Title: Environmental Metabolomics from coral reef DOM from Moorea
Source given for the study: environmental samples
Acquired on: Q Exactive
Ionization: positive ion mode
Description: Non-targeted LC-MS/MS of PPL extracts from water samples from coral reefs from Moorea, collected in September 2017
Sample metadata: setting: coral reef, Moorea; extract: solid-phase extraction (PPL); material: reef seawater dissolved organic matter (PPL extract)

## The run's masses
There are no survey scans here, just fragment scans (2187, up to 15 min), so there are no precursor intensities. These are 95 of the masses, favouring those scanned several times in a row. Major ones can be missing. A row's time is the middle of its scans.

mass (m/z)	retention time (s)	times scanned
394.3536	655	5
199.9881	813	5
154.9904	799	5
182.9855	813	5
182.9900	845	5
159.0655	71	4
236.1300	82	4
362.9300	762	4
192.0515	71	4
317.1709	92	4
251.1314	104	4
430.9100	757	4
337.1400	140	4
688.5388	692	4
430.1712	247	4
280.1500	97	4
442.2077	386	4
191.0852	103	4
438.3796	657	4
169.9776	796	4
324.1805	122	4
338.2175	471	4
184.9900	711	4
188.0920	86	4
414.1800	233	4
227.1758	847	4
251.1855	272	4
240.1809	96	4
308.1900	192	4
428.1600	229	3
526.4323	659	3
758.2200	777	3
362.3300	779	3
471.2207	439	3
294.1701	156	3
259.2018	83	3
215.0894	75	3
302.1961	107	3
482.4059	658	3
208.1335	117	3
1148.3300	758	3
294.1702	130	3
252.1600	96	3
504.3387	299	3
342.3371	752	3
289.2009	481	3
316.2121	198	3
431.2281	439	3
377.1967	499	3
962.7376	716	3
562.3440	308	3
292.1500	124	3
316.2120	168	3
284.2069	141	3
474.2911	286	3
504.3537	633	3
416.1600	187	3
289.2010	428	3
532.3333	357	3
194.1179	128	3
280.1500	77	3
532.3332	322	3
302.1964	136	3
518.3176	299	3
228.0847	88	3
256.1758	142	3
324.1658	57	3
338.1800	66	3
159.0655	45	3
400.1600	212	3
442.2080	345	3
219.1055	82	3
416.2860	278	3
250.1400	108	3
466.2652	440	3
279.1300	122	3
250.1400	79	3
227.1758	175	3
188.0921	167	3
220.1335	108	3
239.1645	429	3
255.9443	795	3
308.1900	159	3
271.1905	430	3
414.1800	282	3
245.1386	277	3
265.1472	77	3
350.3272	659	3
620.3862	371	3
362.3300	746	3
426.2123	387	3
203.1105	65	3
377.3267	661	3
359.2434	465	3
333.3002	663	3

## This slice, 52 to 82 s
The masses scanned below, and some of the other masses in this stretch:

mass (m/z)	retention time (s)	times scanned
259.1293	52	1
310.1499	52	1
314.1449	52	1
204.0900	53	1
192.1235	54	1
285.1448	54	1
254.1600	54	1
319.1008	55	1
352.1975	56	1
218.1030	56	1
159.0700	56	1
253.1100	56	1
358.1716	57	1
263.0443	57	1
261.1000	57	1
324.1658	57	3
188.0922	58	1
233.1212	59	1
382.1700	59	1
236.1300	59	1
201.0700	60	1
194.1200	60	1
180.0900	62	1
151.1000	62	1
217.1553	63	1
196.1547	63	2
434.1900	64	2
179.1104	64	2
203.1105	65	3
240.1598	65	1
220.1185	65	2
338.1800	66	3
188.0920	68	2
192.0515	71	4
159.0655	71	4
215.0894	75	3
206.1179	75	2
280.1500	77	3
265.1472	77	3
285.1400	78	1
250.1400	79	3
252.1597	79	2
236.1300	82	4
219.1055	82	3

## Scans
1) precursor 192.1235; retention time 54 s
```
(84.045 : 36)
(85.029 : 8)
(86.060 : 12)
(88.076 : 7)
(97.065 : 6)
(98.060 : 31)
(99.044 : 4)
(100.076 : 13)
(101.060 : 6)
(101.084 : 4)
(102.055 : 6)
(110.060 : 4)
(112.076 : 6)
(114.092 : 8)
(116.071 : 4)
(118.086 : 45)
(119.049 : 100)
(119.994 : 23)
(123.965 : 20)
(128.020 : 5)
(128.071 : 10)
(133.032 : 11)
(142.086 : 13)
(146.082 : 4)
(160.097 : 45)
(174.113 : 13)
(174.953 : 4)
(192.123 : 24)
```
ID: Ion C8H18NO4+, likely [M+H]+ of C8H17NO4; structure open. Confidence 0.86.
Annotated peaks:
- 84.045 C4H6NO+
- 85.029 C4H5O2+
- 86.060 C4H8NO+
- 88.076 C4H10NO+
- 97.065 C6H9O+
- 98.060 C5H8NO+
- 100.076 C5H10NO+
- 101.060 C5H9O2+
- 102.055 C4H8NO2+
- 110.060 C6H8NO+
- 112.076 C6H10NO+
- 114.092 C6H12NO+
- 116.071 C5H10NO2+
- 118.086 C5H12NO2+
- 128.071 C6H10NO2+
- 142.086 C7H12NO2+
- 160.097 C7H14NO3+
- 174.113 C8H16NO3+
- 192.123 C8H18NO4+ precursor

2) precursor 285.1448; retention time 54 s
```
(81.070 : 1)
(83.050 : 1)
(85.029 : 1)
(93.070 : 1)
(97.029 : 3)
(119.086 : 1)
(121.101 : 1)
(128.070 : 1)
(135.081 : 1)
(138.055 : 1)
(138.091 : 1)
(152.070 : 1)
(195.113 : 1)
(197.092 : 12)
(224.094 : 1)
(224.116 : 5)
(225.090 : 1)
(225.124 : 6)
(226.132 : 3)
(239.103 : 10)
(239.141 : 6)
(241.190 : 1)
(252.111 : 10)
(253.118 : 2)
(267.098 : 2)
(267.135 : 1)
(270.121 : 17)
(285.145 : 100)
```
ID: Likely Palythene, CC=CNC1=C(OC)C(=NCC(=O)O)CC(O)(CO)C1 (C13H20N2O5, [M+H]+). Confidence 0.74.
Ranked candidates for C13H20N2O5 [M+H]+:
- Palythene, CC=CNC1=C(OC)C(=NCC(=O)O)CC(O)(CO)C1: 0.74
- something else: 0.26
Annotated peaks:
- 81.070 C6H9+
- 83.050 C5H7O+
- 85.029 C4H5O2+
- 93.070 C7H9+
- 97.029 C5H5O2+
- 128.070 C6H10NO2+
- 138.055 C7H8NO2+
- 152.070 C8H10NO2+
- 195.113 C10H15N2O2+
- 197.092 C9H13N2O3+
- 224.116 C11H16N2O3+•
- 225.124 C11H17N2O3+
- 226.132 C11H18N2O3+•
- 239.103 C11H15N2O4+
- 252.111 C12H16N2O4+•
- 267.135 C13H19N2O4+
- 270.121 C12H18N2O5+•
- 285.145 C13H21N2O5+ precursor

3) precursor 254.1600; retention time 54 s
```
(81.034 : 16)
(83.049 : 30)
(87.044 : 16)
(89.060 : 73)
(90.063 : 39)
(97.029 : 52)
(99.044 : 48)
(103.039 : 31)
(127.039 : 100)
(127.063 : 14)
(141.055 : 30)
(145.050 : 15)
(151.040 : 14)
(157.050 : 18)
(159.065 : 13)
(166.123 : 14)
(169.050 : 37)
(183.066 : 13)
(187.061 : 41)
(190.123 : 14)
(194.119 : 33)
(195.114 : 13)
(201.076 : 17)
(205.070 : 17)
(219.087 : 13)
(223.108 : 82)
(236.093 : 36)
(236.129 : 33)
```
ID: Fragments with one fitting formula: 89.060 C4H9O2+.

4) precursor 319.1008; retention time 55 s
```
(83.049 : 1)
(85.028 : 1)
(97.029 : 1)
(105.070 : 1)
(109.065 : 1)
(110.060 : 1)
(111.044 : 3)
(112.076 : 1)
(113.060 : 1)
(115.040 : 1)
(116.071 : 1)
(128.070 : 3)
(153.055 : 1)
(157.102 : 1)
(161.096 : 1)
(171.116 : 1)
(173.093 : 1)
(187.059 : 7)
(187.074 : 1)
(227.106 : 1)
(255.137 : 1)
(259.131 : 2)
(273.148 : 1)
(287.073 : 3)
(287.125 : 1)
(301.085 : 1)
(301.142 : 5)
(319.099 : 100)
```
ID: Tentative composition C11H20NaO9+. A better scan would help confirm this.

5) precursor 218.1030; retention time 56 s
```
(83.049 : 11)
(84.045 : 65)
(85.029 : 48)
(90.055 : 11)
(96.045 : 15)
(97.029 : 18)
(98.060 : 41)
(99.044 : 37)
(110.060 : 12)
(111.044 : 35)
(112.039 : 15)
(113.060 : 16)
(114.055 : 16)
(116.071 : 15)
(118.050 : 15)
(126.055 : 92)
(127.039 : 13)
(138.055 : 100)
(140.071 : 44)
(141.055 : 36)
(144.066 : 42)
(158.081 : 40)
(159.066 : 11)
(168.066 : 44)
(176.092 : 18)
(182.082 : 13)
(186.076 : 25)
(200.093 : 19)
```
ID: Composition C9H16NO5+; not identified further. Confidence 1.00.
Annotated peaks:
- 83.049 C5H7O+
- 84.045 C4H6NO+
- 85.029 C4H5O2+
- 90.055 C3H8NO2+
- 96.045 C5H6NO+
- 97.029 C5H5O2+
- 98.060 C5H8NO+
- 99.044 C5H7O2+
- 110.060 C6H8NO+
- 111.044 C6H7O2+
- 112.039 C5H6NO2+
- 113.060 C6H9O2+
- 114.055 C5H8NO2+
- 116.071 C5H10NO2+
- 118.050 C4H8NO3+
- 126.055 C6H8NO2+
- 127.039 C6H7O3+
- 138.055 C7H8NO2+
- 140.071 C7H10NO2+
- 141.055 C7H9O3+
- 144.066 C6H10NO3+
- 158.081 C7H12NO3+
- 159.066 C7H11O4+
- 168.066 C8H10NO3+
- 176.092 C7H14NO4+
- 182.082 C9H12NO3+
- 186.076 C8H12NO4+
- 200.093 C9H14NO4+

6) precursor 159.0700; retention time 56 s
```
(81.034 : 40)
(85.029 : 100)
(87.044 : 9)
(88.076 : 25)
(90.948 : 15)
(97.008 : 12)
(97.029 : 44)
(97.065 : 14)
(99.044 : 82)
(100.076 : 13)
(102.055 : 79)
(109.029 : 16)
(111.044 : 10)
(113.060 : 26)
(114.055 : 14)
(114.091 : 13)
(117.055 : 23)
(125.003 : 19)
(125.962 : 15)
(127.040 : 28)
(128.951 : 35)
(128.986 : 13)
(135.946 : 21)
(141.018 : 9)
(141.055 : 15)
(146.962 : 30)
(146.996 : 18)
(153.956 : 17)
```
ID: Reads as inorganic or metal-containing ion. A better scan would help confirm this. Confidence 0.78.

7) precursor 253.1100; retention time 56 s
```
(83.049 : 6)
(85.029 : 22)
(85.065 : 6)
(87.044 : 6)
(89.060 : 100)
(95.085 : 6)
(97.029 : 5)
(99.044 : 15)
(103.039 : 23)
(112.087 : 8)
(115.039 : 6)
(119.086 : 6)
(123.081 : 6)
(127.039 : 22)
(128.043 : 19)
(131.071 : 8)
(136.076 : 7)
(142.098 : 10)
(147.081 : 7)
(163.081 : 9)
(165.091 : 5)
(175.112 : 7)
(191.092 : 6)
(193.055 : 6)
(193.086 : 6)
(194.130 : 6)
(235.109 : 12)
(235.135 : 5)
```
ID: Fragments with one fitting formula: 136.076 C8H10NO+, 131.071 C6H11O3+, 123.081 C8H11O+, 119.086 C9H11+, 112.087 C5H10N3+, 103.039 C4H7O3+, 95.085 C7H11+, 89.060 C4H9O2+, 87.044 C4H7O2+, 85.065 C5H9O+, 83.049 C5H7O+.

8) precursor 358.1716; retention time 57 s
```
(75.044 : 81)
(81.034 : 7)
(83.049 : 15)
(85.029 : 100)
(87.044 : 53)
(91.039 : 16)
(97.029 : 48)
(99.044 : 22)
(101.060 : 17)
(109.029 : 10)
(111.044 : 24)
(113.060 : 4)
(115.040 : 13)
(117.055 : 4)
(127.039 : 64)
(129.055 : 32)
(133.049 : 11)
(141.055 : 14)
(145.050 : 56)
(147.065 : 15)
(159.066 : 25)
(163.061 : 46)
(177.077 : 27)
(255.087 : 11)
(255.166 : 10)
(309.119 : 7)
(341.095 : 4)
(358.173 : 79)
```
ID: Ion C13H28NO10+, likely [M+NH4]+ of C13H24O10; structure open. Confidence 1.00.
Annotated peaks:
- 75.044 C3H7O2+
- 81.034 C5H5O+
- 83.049 C5H7O+
- 85.029 C4H5O2+
- 87.044 C4H7O2+
- 91.039 C3H7O3+
- 97.029 C5H5O2+
- 99.044 C5H7O2+
- 101.060 C5H9O2+
- 109.029 C6H5O2+
- 111.044 C6H7O2+
- 115.040 C5H7O3+
- 127.039 C6H7O3+
- 129.055 C6H9O3+
- 133.049 C5H9O4+
- 141.055 C7H9O3+
- 145.050 C6H9O4+
- 147.065 C6H11O4+
- 159.066 C7H11O4+
- 163.061 C6H11O5+
- 177.077 C7H13O5+
- 255.087 C12H15O6+
- 309.119 C12H21O9+
- 358.173 C13H28NO10+ precursor

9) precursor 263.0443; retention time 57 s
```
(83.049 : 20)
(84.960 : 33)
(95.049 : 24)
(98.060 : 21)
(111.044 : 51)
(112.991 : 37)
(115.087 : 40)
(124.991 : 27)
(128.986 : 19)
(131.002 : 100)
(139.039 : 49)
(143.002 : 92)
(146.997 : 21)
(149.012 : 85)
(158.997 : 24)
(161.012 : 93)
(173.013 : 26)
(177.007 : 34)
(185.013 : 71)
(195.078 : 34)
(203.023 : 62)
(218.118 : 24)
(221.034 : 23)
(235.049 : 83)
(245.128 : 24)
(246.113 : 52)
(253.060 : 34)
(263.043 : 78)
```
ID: Reads as metal adduct ion. Confidence 0.86.

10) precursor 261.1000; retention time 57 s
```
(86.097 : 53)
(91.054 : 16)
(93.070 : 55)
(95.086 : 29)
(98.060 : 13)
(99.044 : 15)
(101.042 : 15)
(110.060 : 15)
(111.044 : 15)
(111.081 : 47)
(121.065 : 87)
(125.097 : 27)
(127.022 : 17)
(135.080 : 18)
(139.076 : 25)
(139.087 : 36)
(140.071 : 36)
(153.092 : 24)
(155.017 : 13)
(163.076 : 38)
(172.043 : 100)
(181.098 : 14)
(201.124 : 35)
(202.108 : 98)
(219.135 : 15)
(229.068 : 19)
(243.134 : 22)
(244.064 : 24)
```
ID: Fragments with one fitting formula: 153.092 C9H13O2+, 140.071 C7H10NO2+, 139.087 C7H11N2O+, 139.076 C8H11O2+, 135.080 C9H11O+, 125.097 C8H13O+, 121.065 C8H9O+, 111.081 C7H11O+, 111.044 C6H7O2+, 110.060 C6H8NO+, 99.044 C5H7O2+, 98.060 C5H8NO+, 95.086 C7H11+, 93.070 C7H9+, 91.054 C7H7+, 86.097 C5H12N+.

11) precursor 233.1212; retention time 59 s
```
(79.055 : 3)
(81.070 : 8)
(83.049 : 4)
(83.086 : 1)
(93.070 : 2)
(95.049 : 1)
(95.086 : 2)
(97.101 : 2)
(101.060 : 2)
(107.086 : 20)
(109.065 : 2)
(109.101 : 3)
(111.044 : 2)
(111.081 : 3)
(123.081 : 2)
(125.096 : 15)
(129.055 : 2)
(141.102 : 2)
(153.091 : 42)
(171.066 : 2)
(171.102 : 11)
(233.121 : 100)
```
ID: Candidate ion formulas, none certain: C11H21O3S+, score 0.67. If C11H21O3S+: peaks explained: 171.102 C9H15O3+, 153.091 C9H13O2+, 125.096 C8H13O+, 123.081 C8H11O+, 111.081 C7H11O+, 111.044 C6H7O2+, 109.101 C8H13+, 109.065 C7H9O+, 107.086 C8H11+, 97.101 C7H13+, 95.086 C7H11+, 83.049 C5H7O+, 81.070 C6H9+, 79.055 C6H7+.

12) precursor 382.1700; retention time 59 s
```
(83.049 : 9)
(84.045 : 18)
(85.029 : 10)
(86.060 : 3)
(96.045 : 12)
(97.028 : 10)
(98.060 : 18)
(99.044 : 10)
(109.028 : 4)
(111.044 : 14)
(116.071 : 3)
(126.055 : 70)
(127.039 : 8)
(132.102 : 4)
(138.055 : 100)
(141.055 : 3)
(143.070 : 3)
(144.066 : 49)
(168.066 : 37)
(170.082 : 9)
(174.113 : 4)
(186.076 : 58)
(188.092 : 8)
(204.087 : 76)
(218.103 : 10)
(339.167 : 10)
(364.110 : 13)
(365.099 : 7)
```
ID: Ion C15H28NO10+, likely [M+H]+ of C15H27NO10; structure open. Confidence 0.98. Class: Organooxygen compounds.
Annotated peaks:
- 83.049 C5H7O+
- 84.045 C4H6NO+
- 85.029 C4H5O2+
- 96.045 C5H6NO+
- 97.028 C5H5O2+
- 98.060 C5H8NO+
- 99.044 C5H7O2+
- 111.044 C6H7O2+
- 126.055 C6H8NO2+
- 127.039 C6H7O3+
- 138.055 C7H8NO2+
- 144.066 C6H10NO3+
- 168.066 C8H10NO3+
- 170.082 C8H12NO3+
- 186.076 C8H12NO4+
- 188.092 C8H14NO4+
- 204.087 C8H14NO5+
- 218.103 C9H16NO5+

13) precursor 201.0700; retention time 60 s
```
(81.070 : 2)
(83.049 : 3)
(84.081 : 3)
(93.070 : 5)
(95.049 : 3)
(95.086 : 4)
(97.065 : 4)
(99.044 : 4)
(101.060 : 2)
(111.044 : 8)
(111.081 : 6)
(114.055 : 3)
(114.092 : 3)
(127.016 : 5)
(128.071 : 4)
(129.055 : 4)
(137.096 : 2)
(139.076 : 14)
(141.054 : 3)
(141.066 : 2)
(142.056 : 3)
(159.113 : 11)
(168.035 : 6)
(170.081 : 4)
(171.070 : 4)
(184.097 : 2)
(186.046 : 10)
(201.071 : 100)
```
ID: Tentative composition C8H13N2O2S+. A better scan would help confirm this. Confidence 0.74.
Annotated peaks:
- 81.070 C6H9+
- 83.049 C5H7O+
- 84.081 C5H10N+
- 93.070 C7H9+
- 95.049 C6H7O+
- 95.086 C7H11+
- 97.065 C6H9O+
- 99.044 C5H7O2+
- 101.060 C5H9O2+
- 111.044 C6H7O2+
- 111.081 C7H11O+
- 114.055 C5H8NO2+
- 114.092 C6H12NO+
- 128.071 C6H10NO2+
- 139.076 C8H11O2+
- 141.066 C6H9N2O2+
- 168.035 C7H8N2OS+•
- 186.046 C7H10N2O2S+•
- 201.071 C8H13N2O2S+ precursor

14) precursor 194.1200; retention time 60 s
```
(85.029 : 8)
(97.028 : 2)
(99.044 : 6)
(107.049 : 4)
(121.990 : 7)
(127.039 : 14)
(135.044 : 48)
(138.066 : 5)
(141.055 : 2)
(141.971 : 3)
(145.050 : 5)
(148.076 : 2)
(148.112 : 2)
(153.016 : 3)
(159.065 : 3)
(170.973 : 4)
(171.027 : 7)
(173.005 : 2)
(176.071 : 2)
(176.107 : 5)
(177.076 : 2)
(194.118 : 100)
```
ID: Unknown.

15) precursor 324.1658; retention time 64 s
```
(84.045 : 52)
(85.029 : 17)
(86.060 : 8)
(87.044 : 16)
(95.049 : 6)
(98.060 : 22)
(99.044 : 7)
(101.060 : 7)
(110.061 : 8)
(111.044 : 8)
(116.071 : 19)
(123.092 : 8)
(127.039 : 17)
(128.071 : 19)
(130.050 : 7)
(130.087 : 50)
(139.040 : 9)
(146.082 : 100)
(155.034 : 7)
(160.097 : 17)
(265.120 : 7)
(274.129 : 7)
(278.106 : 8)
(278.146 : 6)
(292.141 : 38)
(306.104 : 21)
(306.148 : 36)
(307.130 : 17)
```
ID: Ion C13H26NO8+, likely [M+H]+ of C13H25NO8; structure open. Confidence 0.91.
Annotated peaks:
- 84.045 C4H6NO+
- 85.029 C4H5O2+
- 86.060 C4H8NO+
- 87.044 C4H7O2+
- 95.049 C6H7O+
- 98.060 C5H8NO+
- 99.044 C5H7O2+
- 101.060 C5H9O2+
- 110.061 C6H8NO+
- 111.044 C6H7O2+
- 116.071 C5H10NO2+
- 127.039 C6H7O3+
- 128.071 C6H10NO2+
- 130.050 C5H8NO3+
- 130.087 C6H12NO2+
- 139.040 C7H7O3+
- 146.082 C6H12NO3+
- 155.034 C7H7O4+
- 160.097 C7H14NO3+
- 274.129 C12H20NO6+

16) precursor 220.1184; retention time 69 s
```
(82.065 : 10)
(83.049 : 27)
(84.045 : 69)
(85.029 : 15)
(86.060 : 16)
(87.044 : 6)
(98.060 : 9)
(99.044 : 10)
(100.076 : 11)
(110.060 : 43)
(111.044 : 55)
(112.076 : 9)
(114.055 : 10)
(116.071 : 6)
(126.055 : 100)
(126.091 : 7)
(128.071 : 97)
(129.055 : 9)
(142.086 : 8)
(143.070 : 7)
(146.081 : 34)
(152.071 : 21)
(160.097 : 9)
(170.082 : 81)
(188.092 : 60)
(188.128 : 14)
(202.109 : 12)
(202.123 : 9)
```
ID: Ion C9H18NO5+, likely [M+H]+ of C9H17NO5; structure open. Confidence 0.99. Class: Organooxygen compounds.
Annotated peaks:
- 82.065 C5H8N+
- 83.049 C5H7O+
- 84.045 C4H6NO+
- 85.029 C4H5O2+
- 86.060 C4H8NO+
- 87.044 C4H7O2+
- 98.060 C5H8NO+
- 99.044 C5H7O2+
- 100.076 C5H10NO+
- 110.060 C6H8NO+
- 111.044 C6H7O2+
- 112.076 C6H10NO+
- 114.055 C5H8NO2+
- 116.071 C5H10NO2+
- 126.055 C6H8NO2+
- 126.091 C7H12NO+
- 128.071 C6H10NO2+
- 129.055 C6H9O3+
- 142.086 C7H12NO2+
- 143.070 C7H11O3+
- 146.081 C6H12NO3+
- 152.071 C8H10NO2+
- 160.097 C7H14NO3+
- 170.082 C8H12NO3+
- 188.092 C8H14NO4+
- 202.109 C9H16NO4+

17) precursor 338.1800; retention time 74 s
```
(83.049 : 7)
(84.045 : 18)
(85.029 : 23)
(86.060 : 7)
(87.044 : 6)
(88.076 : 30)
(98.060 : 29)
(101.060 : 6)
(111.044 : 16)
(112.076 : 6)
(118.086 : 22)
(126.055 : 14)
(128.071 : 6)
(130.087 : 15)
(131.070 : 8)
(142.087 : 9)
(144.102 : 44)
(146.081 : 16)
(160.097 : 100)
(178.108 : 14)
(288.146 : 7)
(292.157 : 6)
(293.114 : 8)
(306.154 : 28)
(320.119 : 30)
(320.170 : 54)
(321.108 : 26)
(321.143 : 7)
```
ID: Ion C14H28NO8+, likely [M+H]+ of C14H27NO8; structure open. Confidence 0.95.
Annotated peaks:
- 83.049 C5H7O+
- 84.045 C4H6NO+
- 85.029 C4H5O2+
- 86.060 C4H8NO+
- 87.044 C4H7O2+
- 88.076 C4H10NO+
- 98.060 C5H8NO+
- 101.060 C5H9O2+
- 111.044 C6H7O2+
- 112.076 C6H10NO+
- 118.086 C5H12NO2+
- 126.055 C6H8NO2+
- 128.071 C6H10NO2+
- 130.087 C6H12NO2+
- 131.070 C6H11O3+
- 142.087 C7H12NO2+
- 144.102 C7H14NO2+
- 146.081 C6H12NO3+
- 160.097 C7H14NO3+
- 178.108 C7H16NO4+
- 320.170 C14H26NO7+

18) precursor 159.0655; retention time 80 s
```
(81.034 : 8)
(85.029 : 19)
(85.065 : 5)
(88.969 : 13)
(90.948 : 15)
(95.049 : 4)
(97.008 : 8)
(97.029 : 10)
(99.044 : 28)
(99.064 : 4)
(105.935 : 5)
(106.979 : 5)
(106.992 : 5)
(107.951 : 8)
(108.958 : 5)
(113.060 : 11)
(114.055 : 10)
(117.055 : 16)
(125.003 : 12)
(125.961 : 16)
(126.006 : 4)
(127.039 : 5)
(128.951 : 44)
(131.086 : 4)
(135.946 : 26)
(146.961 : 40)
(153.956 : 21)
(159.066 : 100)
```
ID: Composition C7H11O4+; not identified further. Possibly formed in the source. Some main peaks are unassigned, so the spectrum may be mixed.

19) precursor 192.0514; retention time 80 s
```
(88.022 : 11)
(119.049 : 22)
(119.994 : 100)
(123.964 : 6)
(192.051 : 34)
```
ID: Ion C7H14NOS2+, likely [M+H]+ of C7H13NOS2; structure open. A better scan would help confirm this. Confidence 0.72.
Annotated peaks:
- 88.022 C3H6NS+
- 119.994 C3H6NS2+
- 192.051 C7H14NOS2+ precursor

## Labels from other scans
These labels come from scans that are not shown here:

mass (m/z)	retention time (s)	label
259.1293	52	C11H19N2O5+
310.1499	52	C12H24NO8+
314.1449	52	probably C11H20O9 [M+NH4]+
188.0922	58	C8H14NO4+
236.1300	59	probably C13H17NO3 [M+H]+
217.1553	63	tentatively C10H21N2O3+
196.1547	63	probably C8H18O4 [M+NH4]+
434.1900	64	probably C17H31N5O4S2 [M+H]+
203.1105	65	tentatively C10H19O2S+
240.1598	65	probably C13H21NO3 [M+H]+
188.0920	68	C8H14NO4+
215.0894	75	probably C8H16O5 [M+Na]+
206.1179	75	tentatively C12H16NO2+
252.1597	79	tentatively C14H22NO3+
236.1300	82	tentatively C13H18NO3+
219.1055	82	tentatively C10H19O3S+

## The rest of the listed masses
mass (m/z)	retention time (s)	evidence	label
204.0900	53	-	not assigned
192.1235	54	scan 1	probably C8H17NO4 [M+H]+
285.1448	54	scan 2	likely Palythene, C13H20N2O5 [M+H]+
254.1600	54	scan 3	not assigned
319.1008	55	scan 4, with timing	probably [M+Na]+ of the molecule that gives 314.1449 (C11H20O9)
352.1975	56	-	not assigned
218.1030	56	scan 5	C9H16NO5+
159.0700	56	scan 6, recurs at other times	probably an inorganic or metal-containing ion (perhaps background, or a peak's tail)
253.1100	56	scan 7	not assigned
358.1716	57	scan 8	probably C13H24O10 [M+NH4]+
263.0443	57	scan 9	probably a metal adduct ion
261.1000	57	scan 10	not assigned
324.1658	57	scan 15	probably C13H25NO8 [M+H]+
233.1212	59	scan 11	not assigned
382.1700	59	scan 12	probably C15H27NO10 [M+H]+
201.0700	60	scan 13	tentatively C8H13N2O2S+
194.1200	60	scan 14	not assigned
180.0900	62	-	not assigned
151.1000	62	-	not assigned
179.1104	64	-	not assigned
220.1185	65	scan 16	probably C9H17NO5 [M+H]+
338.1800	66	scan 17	probably C14H27NO8 [M+H]+
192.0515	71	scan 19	probably C7H13NOS2 [M+H]+
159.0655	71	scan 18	probably C7H11O4+ (the spectrum may be mixed)
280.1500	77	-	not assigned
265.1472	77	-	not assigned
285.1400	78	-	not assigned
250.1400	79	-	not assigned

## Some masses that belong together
- At 52 s, 2 masses probably come from one molecule, C11H20O9: 314.1449 [M+NH4]+ and 319.1008 [M+Na]+.